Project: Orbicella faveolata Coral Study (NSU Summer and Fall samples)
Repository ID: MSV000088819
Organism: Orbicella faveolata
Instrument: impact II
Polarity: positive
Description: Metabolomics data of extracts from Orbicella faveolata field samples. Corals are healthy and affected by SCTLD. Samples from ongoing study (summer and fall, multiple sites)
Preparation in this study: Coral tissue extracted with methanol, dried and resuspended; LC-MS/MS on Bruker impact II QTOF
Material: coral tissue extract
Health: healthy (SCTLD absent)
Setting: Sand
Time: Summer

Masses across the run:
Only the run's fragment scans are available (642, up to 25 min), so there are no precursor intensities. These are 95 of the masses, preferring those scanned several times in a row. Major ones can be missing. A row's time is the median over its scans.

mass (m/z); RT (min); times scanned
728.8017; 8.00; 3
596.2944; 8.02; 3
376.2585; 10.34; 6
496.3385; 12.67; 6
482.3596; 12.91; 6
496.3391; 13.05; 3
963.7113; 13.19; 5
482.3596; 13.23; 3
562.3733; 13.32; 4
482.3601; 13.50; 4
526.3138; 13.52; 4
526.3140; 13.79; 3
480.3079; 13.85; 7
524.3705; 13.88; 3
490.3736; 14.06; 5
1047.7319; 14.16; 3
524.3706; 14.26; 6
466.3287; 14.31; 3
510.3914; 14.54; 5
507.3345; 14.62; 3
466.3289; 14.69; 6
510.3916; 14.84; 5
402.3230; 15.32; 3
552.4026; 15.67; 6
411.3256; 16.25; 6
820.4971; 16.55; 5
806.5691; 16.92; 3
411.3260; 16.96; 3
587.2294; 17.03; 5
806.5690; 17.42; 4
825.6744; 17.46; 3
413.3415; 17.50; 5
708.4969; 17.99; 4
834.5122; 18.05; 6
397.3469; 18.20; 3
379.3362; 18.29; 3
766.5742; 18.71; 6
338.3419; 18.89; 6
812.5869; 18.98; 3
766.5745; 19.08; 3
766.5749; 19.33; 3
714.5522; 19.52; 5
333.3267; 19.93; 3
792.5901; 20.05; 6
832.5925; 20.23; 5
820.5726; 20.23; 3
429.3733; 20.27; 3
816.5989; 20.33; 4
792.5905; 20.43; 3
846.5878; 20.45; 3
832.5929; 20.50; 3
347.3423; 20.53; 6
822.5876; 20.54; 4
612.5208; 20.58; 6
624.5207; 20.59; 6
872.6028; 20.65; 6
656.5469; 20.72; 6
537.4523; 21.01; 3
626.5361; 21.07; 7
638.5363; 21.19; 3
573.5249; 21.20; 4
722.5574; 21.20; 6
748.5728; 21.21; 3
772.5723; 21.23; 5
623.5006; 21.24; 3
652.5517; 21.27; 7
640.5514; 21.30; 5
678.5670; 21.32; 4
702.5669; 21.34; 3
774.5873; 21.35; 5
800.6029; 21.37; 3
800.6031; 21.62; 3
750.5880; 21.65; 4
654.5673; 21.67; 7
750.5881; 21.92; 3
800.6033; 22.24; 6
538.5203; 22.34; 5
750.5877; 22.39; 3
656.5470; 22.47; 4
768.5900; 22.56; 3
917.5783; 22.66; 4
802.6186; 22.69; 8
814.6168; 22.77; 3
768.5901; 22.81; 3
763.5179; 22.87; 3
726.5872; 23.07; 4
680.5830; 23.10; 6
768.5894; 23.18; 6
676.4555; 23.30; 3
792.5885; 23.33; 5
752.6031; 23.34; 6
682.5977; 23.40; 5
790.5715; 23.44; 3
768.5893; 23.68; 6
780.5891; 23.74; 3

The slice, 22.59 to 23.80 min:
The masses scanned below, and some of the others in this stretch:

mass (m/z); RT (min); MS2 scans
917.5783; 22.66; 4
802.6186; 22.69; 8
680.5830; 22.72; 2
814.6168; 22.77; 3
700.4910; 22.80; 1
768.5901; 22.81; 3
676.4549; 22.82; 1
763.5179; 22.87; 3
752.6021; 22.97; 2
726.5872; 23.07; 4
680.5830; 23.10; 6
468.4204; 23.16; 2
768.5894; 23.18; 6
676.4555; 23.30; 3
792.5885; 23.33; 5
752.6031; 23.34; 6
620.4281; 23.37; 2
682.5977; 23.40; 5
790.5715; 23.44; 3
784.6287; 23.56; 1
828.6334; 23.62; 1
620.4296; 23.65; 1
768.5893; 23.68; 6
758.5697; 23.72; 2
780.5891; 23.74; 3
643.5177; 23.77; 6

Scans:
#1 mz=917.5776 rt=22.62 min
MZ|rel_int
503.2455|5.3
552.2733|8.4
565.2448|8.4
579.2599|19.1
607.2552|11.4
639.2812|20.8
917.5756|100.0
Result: Best ion formula, uncertain: C56H77N4O7+.
Fragment ions: 552.2733 C35H38NO5+; 565.2448 C33H33N4O5+; 579.2599 C34H35N4O5+; 607.2552 C35H35N4O6+; 639.2812 C36H39N4O7+; 917.5756 C56H77N4O7+ (precursor)
Chance of each structure for C56H76N4O7 [M+H]+: C=Cc1c(C)c2cc3nc(c4c5nc(cc6[nH]c(cc1[nH]2)c(C)c6CC)C(C)=C5C(=O)OC4(OC)C(=O)OC)C(CCC(=O)OCC=C(C)CCCC(C)CCCC(C)CCCC(C)C)C3C 0.50; none of these 0.50

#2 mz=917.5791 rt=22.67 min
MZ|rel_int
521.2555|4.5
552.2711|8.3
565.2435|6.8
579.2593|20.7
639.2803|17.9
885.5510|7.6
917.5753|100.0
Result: Best ion formula, uncertain: C56H77N4O7+. Likely class: Tetrapyrroles and derivatives.
Fragment ions: 552.2711 C30H38N3O7+; 565.2435 C33H33N4O5+; 579.2593 C34H35N4O5+; 639.2803 C36H39N4O7+; 885.5510 C55H73N4O6+; 917.5753 C56H77N4O7+ (precursor)
Chance of each structure for C56H76N4O7 [M+H]+: C=Cc1c2[nH]c(c1C)C=C1N=C(C(=C(O)C(=O)OC)C3=NC(=CC4=NC(=C2)C(C)=C4CC)C(C)=C3C(=O)OC)C(CCC(=O)OCC=C(C)CCCC(C)CCCC(C)CCCC(C)C)C1C 0.14; C=Cc1c(C)c2cc3nc(c4c5nc(cc6[nH]c(cc1[nH]2)c(C)c6CC)C(C)=C5C(=O)OC4(OC)C(=O)OC)C(CCC(=O)OCC=C(C)CCCC(C)CCCC(C)CCCC(C)C)C3C 0.14; none of these 0.72

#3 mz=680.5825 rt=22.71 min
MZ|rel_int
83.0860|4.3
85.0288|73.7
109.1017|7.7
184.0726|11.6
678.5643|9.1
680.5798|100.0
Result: Candidate ion formulas, none certain: C41H78NO6+, score 0.79. Assuming C41H78NO6+: assigned product ions: 109.1017 C8H13+, 85.0288 C4H5O2+, 83.0860 C6H11+.

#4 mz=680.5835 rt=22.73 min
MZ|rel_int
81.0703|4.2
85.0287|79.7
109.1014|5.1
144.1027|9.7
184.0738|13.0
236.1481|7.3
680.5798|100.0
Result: Low-mass fragments fit 109.1014 C8H13+, 85.0287 C4H5O2+, 81.0703 C6H9+.

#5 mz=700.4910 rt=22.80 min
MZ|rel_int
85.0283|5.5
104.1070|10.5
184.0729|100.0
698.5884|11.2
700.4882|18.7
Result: Likely the lipid PC 30:3 (C38H70NO8P, [M+H]+).
Fragment ions: 85.0283 C4H5O2+; 104.1070 C5H14NO+; 700.4882 C38H71NO8P+ (precursor)

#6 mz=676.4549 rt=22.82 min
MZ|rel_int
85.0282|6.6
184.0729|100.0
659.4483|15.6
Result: Best ion formula, uncertain: C35H67NO9P+.
Fragment ions: 85.0282 C4H5O2+

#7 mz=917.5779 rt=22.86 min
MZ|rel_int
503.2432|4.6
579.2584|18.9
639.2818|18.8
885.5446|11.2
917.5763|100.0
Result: Best ion formula, uncertain: C56H77N4O7+. Likely class: Tetrapyrroles and derivatives.
Fragment ions: 579.2584 C34H35N4O5+; 639.2818 C36H39N4O7+; 917.5763 C56H77N4O7+ (precursor)
Chance of each structure for C56H76N4O7 [M+H]+: C=Cc1c2[nH]c(c1C)C=C1N=C(C(=C(O)C(=O)OC)C3=NC(=CC4=NC(=C2)C(C)=C4CC)C(C)=C3C(=O)OC)C(CCC(=O)OCC=C(C)CCCC(C)CCCC(C)CCCC(C)C)C1C 0.14; C=Cc1c(C)c2cc3nc(c4c5nc(cc6[nH]c(cc1[nH]2)c(C)c6CC)C(C)=C5C(=O)OC4(OC)C(=O)OC)C(CCC(=O)OCC=C(C)CCCC(C)CCCC(C)CCCC(C)C)C3C 0.14; none of these 0.72

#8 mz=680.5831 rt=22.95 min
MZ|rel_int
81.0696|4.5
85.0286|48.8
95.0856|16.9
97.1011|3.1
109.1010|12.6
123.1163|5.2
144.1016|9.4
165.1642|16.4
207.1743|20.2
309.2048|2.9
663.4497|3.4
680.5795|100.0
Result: Candidate ion formulas, none certain: C41H78NO6+, score 0.63. Assuming C41H78NO6+: peaks explained: 309.2048 C18H29O4+, 207.1743 C14H23O+, 165.1642 C12H21+, 123.1163 C9H15+, 109.1010 C8H13+, 97.1011 C7H13+, 95.0856 C7H11+, 85.0286 C4H5O2+, 81.0696 C6H9+.

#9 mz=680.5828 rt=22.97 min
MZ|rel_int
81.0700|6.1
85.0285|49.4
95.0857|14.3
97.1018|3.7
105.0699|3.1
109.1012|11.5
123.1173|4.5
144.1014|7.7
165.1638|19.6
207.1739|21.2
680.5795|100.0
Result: Candidate ion formulas, none certain: C41H78NO6+, score 0.84. Assuming C41H78NO6+: assigned product ions: 207.1739 C14H23O+, 165.1638 C12H21+, 123.1173 C9H15+, 109.1012 C8H13+, 105.0699 C8H9+, 97.1018 C7H13+, 95.0857 C7H11+, 85.0285 C4H5O2+, 81.0700 C6H9+.

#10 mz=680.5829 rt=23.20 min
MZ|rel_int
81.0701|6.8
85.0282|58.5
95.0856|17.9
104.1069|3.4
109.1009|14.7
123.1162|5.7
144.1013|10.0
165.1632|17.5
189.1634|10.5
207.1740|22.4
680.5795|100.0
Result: Candidate ion formulas, none certain: C41H78NO6+, score 0.71. Assuming C41H78NO6+: assigned product ions: 207.1740 C14H23O+, 189.1634 C14H21+, 165.1632 C12H21+, 123.1162 C9H15+, 109.1009 C8H13+, 95.0856 C7H11+, 85.0282 C4H5O2+, 81.0701 C6H9+.

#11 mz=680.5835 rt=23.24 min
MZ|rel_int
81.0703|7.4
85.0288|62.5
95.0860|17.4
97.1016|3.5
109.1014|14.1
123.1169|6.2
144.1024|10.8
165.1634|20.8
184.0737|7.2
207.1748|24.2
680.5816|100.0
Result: Candidate ion formulas, none certain: C41H78NO6+, score 0.54. Assuming C41H78NO6+: fragments: 207.1748 C14H23O+, 165.1634 C12H21+, 123.1169 C9H15+, 109.1014 C8H13+, 97.1016 C7H13+, 95.0860 C7H11+, 85.0288 C4H5O2+, 81.0703 C6H9+.

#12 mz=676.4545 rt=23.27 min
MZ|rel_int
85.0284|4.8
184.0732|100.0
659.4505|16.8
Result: Best ion formula, uncertain: C35H67NO9P+.
Fragment ions: 85.0284 C4H5O2+; 659.4505 C35H66NO8P+•

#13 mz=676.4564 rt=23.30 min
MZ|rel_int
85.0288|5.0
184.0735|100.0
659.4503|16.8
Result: Best ion formula, uncertain: C35H67NO9P+.
Fragment ions: 85.0288 C4H5O2+; 659.4503 C35H66NO8P+•

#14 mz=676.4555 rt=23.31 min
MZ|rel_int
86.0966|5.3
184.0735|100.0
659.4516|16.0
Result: Best ion formula, uncertain: C35H67NO9P+.
Fragment ions: 86.0966 C5H12N+; 659.4516 C35H66NO8P+•

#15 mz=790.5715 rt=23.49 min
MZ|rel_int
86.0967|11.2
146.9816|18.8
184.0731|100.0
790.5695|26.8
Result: Best ion formula, uncertain: C44H82NNaO7P+. Likely class: Glycerophospholipids.
Fragment ions: 86.0967 C5H12N+; 146.9816 C2H5NaO4P+; 790.5695 C44H82NNaO7P+ (precursor)

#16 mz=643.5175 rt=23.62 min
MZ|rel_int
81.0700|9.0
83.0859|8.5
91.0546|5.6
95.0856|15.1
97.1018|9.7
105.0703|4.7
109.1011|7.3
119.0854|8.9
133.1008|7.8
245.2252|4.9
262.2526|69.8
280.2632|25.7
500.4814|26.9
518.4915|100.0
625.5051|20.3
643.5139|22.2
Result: C36H72N2O5P+; most likely C36H71N2O5P as [M+H]+. No structure assigned.
Fragment ions: 81.0700 C6H9+; 83.0859 C6H11+; 91.0546 C7H7+; 95.0856 C7H11+; 97.1018 C7H13+; 105.0703 C8H9+; 109.1011 C8H13+; 119.0854 C9H11+; 133.1008 C10H13+; 262.2526 C18H32N+; 280.2632 C18H34NO+; 500.4814 C34H62NO+; 518.4915 C34H64NO2+; 625.5051 C36H70N2O4P+; 643.5139 C36H72N2O5P+ (precursor)
Chance of each structure for C36H71N2O5P [M+H]+: CCCCCCCCCC=CCCC=CC(O)C(COP(=O)(O)CCN)NC(=O)CCCCCCCCCCCCCCC 0.35; none of these 0.65

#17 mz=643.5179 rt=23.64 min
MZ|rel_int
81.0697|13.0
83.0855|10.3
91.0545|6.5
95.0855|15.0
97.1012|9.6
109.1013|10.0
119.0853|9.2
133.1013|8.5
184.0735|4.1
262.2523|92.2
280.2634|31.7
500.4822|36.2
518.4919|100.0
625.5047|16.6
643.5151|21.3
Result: C36H72N2O5P+; most likely C36H71N2O5P as [M+H]+. No structure assigned.
Fragment ions: 81.0697 C6H9+; 83.0855 C6H11+; 91.0545 C7H7+; 95.0855 C7H11+; 97.1012 C7H13+; 109.1013 C8H13+; 119.0853 C9H11+; 133.1013 C10H13+; 262.2523 C18H32N+; 280.2634 C18H34NO+; 500.4822 C34H62NO+; 518.4919 C34H64NO2+; 625.5047 C36H70N2O4P+; 643.5151 C36H72N2O5P+ (precursor)
Chance of each structure for C36H71N2O5P [M+H]+: CCCCCCCCCC=CCCC=CC(O)C(COP(=O)(O)CCN)NC(=O)CCCCCCCCCCCCCCC 0.35; none of these 0.65

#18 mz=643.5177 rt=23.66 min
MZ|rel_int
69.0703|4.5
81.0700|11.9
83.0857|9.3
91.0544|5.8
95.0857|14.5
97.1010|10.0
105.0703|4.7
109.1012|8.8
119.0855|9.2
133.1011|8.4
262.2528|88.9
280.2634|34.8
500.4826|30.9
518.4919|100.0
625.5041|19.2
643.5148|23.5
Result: C36H72N2O5P+; most likely C36H71N2O5P as [M+H]+. No structure assigned.
Fragment ions: 69.0703 C5H9+; 81.0700 C6H9+; 83.0857 C6H11+; 91.0544 C7H7+; 95.0857 C7H11+; 97.1010 C7H13+; 105.0703 C8H9+; 109.1012 C8H13+; 119.0855 C9H11+; 133.1011 C10H13+; 262.2528 C18H32N+; 280.2634 C18H34NO+; 500.4826 C34H62NO+; 518.4919 C34H64NO2+; 625.5041 C36H70N2O4P+; 643.5148 C36H72N2O5P+ (precursor)
Chance of each structure for C36H71N2O5P [M+H]+: CCCCCCCCCC=CCCC=CC(O)C(COP(=O)(O)CCN)NC(=O)CCCCCCCCCCCCCCC 0.35; none of these 0.65

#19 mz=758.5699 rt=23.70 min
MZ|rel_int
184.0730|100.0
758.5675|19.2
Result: Likely the lipid PC 34:2 (C42H80NO8P, [M+H]+).

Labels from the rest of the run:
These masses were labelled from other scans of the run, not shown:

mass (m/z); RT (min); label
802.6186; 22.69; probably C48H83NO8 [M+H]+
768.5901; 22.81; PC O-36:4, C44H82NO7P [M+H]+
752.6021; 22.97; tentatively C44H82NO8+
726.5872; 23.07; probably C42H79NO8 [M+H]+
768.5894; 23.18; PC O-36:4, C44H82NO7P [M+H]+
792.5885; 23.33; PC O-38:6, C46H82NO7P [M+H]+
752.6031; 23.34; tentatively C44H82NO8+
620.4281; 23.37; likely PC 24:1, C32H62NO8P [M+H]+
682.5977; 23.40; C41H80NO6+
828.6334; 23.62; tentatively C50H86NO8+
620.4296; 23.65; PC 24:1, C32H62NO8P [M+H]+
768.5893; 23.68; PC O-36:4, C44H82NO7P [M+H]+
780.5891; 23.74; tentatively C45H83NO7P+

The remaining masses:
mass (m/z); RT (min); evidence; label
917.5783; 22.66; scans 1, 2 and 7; tentatively C56H77N4O7+
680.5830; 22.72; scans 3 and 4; no label
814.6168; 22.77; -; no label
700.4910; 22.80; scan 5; likely PC 30:3, C38H70NO8P [M+H]+
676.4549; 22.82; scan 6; tentatively C35H67NO9P+
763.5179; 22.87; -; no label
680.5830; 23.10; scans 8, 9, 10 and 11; no label
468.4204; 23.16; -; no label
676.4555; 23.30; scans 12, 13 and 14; tentatively C35H67NO9P+
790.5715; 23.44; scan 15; tentatively C44H82NNaO7P+
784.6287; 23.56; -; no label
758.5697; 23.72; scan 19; likely PC 34:2, C42H80NO8P [M+H]+
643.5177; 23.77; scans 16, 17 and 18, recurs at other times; probably C36H71N2O5P [M+H]+ (perhaps background, or a peak's tail)